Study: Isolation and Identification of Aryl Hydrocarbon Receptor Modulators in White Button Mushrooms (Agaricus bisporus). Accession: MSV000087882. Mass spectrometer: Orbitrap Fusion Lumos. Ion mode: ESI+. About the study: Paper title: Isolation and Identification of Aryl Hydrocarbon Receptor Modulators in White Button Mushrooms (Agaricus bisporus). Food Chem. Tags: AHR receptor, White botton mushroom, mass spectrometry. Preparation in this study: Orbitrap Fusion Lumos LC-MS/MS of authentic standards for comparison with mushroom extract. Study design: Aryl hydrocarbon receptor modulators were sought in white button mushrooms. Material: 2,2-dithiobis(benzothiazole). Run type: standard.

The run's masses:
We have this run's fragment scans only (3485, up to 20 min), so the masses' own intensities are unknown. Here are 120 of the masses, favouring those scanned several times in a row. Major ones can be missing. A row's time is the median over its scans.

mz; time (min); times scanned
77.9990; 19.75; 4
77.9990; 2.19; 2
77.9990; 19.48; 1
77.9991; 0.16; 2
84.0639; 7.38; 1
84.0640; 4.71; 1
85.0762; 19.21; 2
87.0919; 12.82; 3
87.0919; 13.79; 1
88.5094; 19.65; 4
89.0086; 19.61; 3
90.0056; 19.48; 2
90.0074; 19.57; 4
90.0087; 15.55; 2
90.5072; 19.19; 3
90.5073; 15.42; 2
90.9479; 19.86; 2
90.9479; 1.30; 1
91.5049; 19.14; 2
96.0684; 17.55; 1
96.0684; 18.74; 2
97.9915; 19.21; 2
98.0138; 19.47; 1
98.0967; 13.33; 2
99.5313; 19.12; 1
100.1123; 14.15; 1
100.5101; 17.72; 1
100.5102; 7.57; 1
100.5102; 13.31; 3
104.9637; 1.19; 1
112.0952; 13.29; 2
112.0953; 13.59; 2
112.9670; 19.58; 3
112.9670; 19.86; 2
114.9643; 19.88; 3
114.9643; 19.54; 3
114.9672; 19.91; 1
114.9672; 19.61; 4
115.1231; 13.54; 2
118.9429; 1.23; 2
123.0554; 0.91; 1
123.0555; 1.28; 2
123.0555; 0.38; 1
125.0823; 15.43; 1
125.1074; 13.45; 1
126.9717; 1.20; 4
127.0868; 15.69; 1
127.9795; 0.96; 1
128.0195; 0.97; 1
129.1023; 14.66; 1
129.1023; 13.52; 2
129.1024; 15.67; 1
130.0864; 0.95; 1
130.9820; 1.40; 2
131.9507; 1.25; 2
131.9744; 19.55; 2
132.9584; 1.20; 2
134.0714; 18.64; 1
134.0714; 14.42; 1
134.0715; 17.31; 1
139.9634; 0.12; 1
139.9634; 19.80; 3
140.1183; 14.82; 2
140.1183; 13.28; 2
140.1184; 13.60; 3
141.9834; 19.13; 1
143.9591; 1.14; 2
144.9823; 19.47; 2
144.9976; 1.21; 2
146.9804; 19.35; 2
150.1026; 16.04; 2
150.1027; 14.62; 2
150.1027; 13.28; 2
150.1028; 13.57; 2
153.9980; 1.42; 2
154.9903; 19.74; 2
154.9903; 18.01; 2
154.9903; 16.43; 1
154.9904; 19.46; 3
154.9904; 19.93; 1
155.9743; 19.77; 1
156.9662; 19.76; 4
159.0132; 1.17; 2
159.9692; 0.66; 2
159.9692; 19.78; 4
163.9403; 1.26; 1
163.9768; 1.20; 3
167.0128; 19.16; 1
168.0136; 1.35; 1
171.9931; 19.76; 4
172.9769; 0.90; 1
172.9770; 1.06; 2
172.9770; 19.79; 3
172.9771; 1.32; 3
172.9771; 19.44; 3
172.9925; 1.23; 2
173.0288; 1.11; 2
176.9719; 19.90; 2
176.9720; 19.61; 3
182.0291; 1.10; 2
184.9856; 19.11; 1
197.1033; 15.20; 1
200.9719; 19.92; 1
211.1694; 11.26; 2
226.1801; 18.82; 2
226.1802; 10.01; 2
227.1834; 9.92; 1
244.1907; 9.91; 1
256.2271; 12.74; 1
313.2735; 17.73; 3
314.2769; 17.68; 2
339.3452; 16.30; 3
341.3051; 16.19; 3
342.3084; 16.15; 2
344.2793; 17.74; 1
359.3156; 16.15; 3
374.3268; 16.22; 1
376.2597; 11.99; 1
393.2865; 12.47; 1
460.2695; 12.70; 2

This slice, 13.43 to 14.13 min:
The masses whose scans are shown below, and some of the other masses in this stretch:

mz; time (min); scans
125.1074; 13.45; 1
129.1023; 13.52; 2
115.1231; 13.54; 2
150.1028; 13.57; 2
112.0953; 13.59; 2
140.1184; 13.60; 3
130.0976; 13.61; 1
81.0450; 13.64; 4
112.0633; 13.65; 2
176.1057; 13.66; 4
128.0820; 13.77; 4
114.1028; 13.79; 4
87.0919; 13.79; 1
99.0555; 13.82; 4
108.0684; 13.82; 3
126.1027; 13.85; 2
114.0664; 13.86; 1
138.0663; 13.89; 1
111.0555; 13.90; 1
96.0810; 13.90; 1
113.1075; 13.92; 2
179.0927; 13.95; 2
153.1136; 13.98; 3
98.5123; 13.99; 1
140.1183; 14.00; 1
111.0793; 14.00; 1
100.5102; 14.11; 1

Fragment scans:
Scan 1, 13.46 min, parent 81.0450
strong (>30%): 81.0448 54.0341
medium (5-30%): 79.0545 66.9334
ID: Best ion formula, uncertain: C4H5N2+. (p = 0.64).
Peak formulas, by exact mass: 54.0341 C3H4N+; 81.0448 precursor
Candidates for C4H4N2 [M+H]+, with the chance of each: 0.38 Pyrimidine, c1cncnc1; 0.06 Pyrazine, c1cnccn1; 0.56 other

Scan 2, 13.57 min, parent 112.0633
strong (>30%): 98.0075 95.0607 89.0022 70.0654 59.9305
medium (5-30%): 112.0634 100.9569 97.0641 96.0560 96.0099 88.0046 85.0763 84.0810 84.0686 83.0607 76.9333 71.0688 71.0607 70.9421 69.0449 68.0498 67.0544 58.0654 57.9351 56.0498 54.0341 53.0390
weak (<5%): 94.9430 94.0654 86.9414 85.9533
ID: Fragments with one fitting formula: 95.0607 C5H7N2+, 83.0607 C4H7N2+, 71.0607 C3H7N2+, 70.0654 C4H8N+, 69.0449 C3H5N2+, 68.0498 C4H6N+, 67.0544 C5H7+, 58.0654 C3H8N+, 56.0498 C3H6N+, 54.0341 C3H4N+, 53.0390 C4H5+. Often a marker: 70.0654 (proline immonium); isomers are possible. No confident formula. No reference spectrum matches.

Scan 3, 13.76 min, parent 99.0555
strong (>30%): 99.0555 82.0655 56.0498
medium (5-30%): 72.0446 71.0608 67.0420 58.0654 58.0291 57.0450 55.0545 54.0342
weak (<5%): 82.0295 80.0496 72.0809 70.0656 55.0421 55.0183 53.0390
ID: C4H7N2O+; most likely C4H6N2O as [M+H]+. No structure assigned. (p = 0.86).
Peak formulas, by exact mass: 54.0342 C3H4N+; 56.0498 C3H6N+; 57.0450 C2H5N2+; 58.0291 C2H4NO+; 71.0608 C3H7N2+; 72.0446 C3H6NO+; 82.0295 C4H4NO+; 99.0555 precursor

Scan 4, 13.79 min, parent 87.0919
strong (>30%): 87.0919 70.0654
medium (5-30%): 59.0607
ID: C4H11N2+; most likely C4H10N2 as [M+H]+. No structure assigned. (p = 0.86).
Peak formulas, by exact mass: 59.0607 C2H7N2+; 70.0654 C4H8N+; 87.0919 precursor

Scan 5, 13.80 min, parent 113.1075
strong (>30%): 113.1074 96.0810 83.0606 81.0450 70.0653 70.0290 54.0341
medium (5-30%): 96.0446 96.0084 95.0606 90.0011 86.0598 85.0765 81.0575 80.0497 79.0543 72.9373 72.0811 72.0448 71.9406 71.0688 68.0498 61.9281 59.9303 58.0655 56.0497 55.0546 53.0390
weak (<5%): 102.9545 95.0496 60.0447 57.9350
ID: C6H13N2+; most likely C6H12N2 as [M+H]+. No structure assigned. (p = 0.87).
Peak formulas, by exact mass: 53.0390 C4H5+; 54.0341 C3H4N+; 55.0546 C4H7+; 56.0497 C3H6N+; 58.0655 C3H8N+; 68.0498 C4H6N+; 70.0653 C4H8N+; 72.0811 C4H10N+; 83.0606 C4H7N2+; 85.0765 C4H9N2+; 96.0810 C6H10N+; 113.1074 precursor

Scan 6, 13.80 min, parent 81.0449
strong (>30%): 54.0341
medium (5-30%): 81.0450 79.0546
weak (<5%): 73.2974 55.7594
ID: C4H5N2+; most likely C4H4N2 as [M+H]+. No structure assigned. This scan alone may not settle the call. (p = 0.80).
Peak formulas, by exact mass: 54.0341 C3H4N+; 81.0450 precursor
Candidates for C4H4N2 [M+H]+, with the chance of each: 0.38 Pyridazine, c1ccnnc1; 0.09 Pyrazine, c1cnccn1; 0.53 other

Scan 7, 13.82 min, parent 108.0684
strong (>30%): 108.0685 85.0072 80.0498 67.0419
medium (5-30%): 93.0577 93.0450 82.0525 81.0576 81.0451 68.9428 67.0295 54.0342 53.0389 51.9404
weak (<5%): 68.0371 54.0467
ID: Precursor loses HCN to 81.0576. Fragments with one fitting formula: 93.0450 C5H5N2+, 81.0451 C4H5N2+, 80.0498 C5H6N+, 67.0295 C3H3N2+, 54.0342 C3H4N+, 53.0389 C4H5+. No confident formula. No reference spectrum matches.

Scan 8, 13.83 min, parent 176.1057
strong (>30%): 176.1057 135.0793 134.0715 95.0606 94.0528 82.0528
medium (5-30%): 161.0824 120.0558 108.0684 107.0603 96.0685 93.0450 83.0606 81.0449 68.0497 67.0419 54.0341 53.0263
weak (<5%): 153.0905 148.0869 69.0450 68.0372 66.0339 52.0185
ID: Fragments with one fitting formula: 161.0824 C8H9N4+, 134.0715 C7H8N3+, 120.0558 C6H6N3+, 107.0603 C6H7N2+, 68.0497 C4H6N+, 54.0341 C3H4N+. No confident formula. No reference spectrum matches.

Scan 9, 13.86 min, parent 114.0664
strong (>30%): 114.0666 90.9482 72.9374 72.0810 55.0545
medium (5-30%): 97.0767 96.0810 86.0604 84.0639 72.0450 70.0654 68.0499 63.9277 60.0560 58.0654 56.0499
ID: Best ion formula, uncertain: C4H8N3O+. This spectrum alone may not be enough to confirm it.

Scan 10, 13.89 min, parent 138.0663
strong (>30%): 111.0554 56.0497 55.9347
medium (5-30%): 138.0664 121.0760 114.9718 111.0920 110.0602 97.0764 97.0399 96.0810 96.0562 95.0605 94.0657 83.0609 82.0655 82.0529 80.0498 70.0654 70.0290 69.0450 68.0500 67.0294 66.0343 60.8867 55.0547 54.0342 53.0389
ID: C6H8N3O+; most likely C6H7N3O as [M+H]+. No structure assigned. (p = 0.72).
Peak formulas, by exact mass: 53.0389 C4H5+; 54.0342 C3H4N+; 55.0547 C4H7+; 56.0497 C3H6N+; 66.0343 C4H4N+; 67.0294 C3H3N2+; 68.0500 C4H6N+; 69.0450 C3H5N2+; 70.0290 C3H4NO+; 70.0654 C4H8N+; 80.0498 C5H6N+; 82.0655 C5H8N+; 83.0609 C4H7N2+; 95.0605 C5H7N2+; 96.0562 C4H6N3+; 97.0399 C4H5N2O+; 111.0554 C5H7N2O+; 138.0664 precursor

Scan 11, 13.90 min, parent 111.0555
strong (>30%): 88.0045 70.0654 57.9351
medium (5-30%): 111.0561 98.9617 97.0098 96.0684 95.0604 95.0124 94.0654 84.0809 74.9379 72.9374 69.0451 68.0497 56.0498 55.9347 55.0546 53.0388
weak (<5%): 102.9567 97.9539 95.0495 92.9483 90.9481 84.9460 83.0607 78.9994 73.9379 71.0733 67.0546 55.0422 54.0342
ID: Best ion formula, uncertain: C5H7N2O+. Possibly formed in the source. Much of the strong signal is not assigned to this ion.

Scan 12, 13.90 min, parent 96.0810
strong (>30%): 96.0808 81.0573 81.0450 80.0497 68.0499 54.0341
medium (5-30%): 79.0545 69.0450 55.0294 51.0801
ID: C6H10N+; most likely C6H9N as [M+H]+. No structure assigned. (p = 1.00).
Peak formulas, by exact mass: 54.0341 C3H4N+; 68.0499 C4H6N+; 79.0545 C6H7+; 80.0497 C5H6N+; 96.0808 precursor
Candidates for C6H9N [M+H]+, with the chance of each: 0.14 2,5-Dimethyl-1H-pyrrole, Cc1ccc(C)[nH]1; 0.04 2,4-dimethyl-1H-pyrrole, Cc1c[nH]c(C)c1; 0.82 other

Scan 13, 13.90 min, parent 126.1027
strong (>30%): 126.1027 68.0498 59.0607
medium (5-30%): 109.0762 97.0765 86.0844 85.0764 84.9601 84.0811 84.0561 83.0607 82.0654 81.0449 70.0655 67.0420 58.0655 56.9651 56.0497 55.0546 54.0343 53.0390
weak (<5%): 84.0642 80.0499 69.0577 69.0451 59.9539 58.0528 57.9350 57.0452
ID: Ion formula C6H12N3+; adduct and structure open. (p = 1.00).
Peak formulas, by exact mass: 53.0390 C4H5+; 54.0343 C3H4N+; 55.0546 C4H7+; 56.0497 C3H6N+; 58.0655 C3H8N+; 59.0607 C2H7N2+; 68.0498 C4H6N+; 70.0655 C4H8N+; 81.0449 C4H5N2+; 82.0654 C5H8N+; 83.0607 C4H7N2+; 84.0561 C3H6N3+; 84.0811 C5H10N+; 85.0764 C4H9N2+; 97.0765 C5H9N2+; 109.0762 C6H9N2+; 126.1027 precursor

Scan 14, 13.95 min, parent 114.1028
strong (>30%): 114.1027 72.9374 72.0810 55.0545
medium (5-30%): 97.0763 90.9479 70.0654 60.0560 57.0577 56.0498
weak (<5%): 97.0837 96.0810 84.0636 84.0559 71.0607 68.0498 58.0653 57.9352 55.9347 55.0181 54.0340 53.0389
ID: Best ion formula, uncertain: C5H12N3+.

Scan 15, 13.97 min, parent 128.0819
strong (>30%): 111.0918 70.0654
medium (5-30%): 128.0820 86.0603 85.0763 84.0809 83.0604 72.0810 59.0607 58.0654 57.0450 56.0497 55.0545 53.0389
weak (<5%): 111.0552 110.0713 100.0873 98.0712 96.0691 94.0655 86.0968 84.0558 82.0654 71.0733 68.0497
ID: Best ion formula, uncertain: C5H10N3O+. (p = 0.80).
Peak formulas, by exact mass: 53.0389 C4H5+; 55.0545 C4H7+; 56.0497 C3H6N+; 57.0450 C2H5N2+; 58.0654 C3H8N+; 59.0607 C2H7N2+; 68.0497 C4H6N+; 70.0654 C4H8N+; 72.0810 C4H10N+; 83.0604 C4H7N2+; 85.0763 C4H9N2+; 86.0603 C4H8NO+; 111.0552 C5H7N2O+; 128.0820 precursor

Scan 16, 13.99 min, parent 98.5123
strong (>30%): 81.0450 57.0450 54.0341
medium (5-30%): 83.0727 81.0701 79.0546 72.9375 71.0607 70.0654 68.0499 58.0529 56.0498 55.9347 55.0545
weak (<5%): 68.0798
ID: No confident formula. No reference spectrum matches.

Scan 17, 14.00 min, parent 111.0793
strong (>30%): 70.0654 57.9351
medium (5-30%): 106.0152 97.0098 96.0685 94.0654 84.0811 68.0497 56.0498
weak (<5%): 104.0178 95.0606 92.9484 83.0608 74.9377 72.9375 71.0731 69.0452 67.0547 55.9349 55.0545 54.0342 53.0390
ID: Fragments with one fitting formula: 70.0654 C4H8N+, 68.0497 C4H6N+, 56.0498 C3H6N+. Often a marker: 70.0654 (proline immonium); isomers are possible. No confident formula. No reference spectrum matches.

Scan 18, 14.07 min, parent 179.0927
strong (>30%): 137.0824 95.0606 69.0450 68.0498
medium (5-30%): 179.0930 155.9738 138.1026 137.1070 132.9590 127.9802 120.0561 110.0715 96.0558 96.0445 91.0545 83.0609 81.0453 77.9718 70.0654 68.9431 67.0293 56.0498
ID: C8H11N4O+; most likely C8H10N4O as [M+H]+. No structure assigned. (p = 0.82).
Peak formulas, by exact mass: 56.0498 C3H6N+; 67.0293 C3H3N2+; 68.0498 C4H6N+; 69.0450 C3H5N2+; 70.0654 C4H8N+; 81.0453 C4H5N2+; 83.0609 C4H7N2+; 95.0606 C5H7N2+; 96.0445 C5H6NO+; 96.0558 C4H6N3+; 110.0715 C5H8N3+; 120.0561 C6H6N3+; 137.0824 C6H9N4+; 179.0930 precursor

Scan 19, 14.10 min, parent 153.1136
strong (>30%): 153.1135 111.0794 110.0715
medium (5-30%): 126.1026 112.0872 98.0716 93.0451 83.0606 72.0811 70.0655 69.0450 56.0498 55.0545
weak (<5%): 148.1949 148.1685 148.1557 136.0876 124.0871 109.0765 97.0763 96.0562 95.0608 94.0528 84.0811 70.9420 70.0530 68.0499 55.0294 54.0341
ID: Ion formula C7H13N4+; adduct and structure open. (p = 1.00). Likely class: Azoles.
Peak formulas, by exact mass: 55.0545 C4H7+; 56.0498 C3H6N+; 68.0499 C4H6N+; 69.0450 C3H5N2+; 70.0655 C4H8N+; 72.0811 C4H10N+; 83.0606 C4H7N2+; 93.0451 C5H5N2+; 98.0716 C4H8N3+; 110.0715 C5H8N3+; 112.0872 C5H10N3+; 126.1026 C6H12N3+; 153.1135 precursor

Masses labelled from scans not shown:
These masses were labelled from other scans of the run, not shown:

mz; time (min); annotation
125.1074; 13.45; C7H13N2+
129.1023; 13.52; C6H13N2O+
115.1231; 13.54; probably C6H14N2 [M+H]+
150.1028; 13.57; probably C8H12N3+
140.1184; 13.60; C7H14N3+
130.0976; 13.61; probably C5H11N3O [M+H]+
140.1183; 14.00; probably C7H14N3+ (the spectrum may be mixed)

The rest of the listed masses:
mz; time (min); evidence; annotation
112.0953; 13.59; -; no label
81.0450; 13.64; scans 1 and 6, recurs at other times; probably C4H4N2 [M+H]+ (perhaps background, or a peak's tail)
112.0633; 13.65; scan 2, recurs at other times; no label (perhaps background, or a peak's tail)
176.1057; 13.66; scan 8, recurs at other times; no label (perhaps background, or a peak's tail)
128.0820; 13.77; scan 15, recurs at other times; tentatively C5H10N3O+ (perhaps background, or a peak's tail)
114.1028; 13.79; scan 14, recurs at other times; tentatively C5H12N3+ (perhaps background, or a peak's tail)
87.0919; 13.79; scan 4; probably C4H10N2 [M+H]+
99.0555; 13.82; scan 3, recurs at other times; probably C4H6N2O [M+H]+ (perhaps background, or a peak's tail)
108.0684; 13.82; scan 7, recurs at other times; no label (perhaps background, or a peak's tail)
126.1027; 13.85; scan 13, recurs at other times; C6H12N3+ (perhaps background, or a peak's tail)
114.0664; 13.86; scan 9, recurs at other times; tentatively C4H8N3O+ (perhaps background, or a peak's tail)
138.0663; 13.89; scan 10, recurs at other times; probably C6H7N3O [M+H]+ (perhaps background, or a peak's tail)
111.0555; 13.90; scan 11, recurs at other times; tentatively C5H7N2O+ (the spectrum may be mixed) (perhaps background, or a peak's tail)
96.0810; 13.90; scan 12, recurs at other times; probably C6H9N [M+H]+ (perhaps background, or a peak's tail)
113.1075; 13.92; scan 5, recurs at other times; probably C6H12N2 [M+H]+ (perhaps background, or a peak's tail)
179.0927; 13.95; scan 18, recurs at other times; probably C8H10N4O [M+H]+ (perhaps background, or a peak's tail)
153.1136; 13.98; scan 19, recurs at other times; C7H13N4+ (perhaps background, or a peak's tail)
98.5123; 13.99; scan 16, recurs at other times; no label (perhaps background, or a peak's tail)
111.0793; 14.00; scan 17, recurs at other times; no label (perhaps background, or a peak's tail)
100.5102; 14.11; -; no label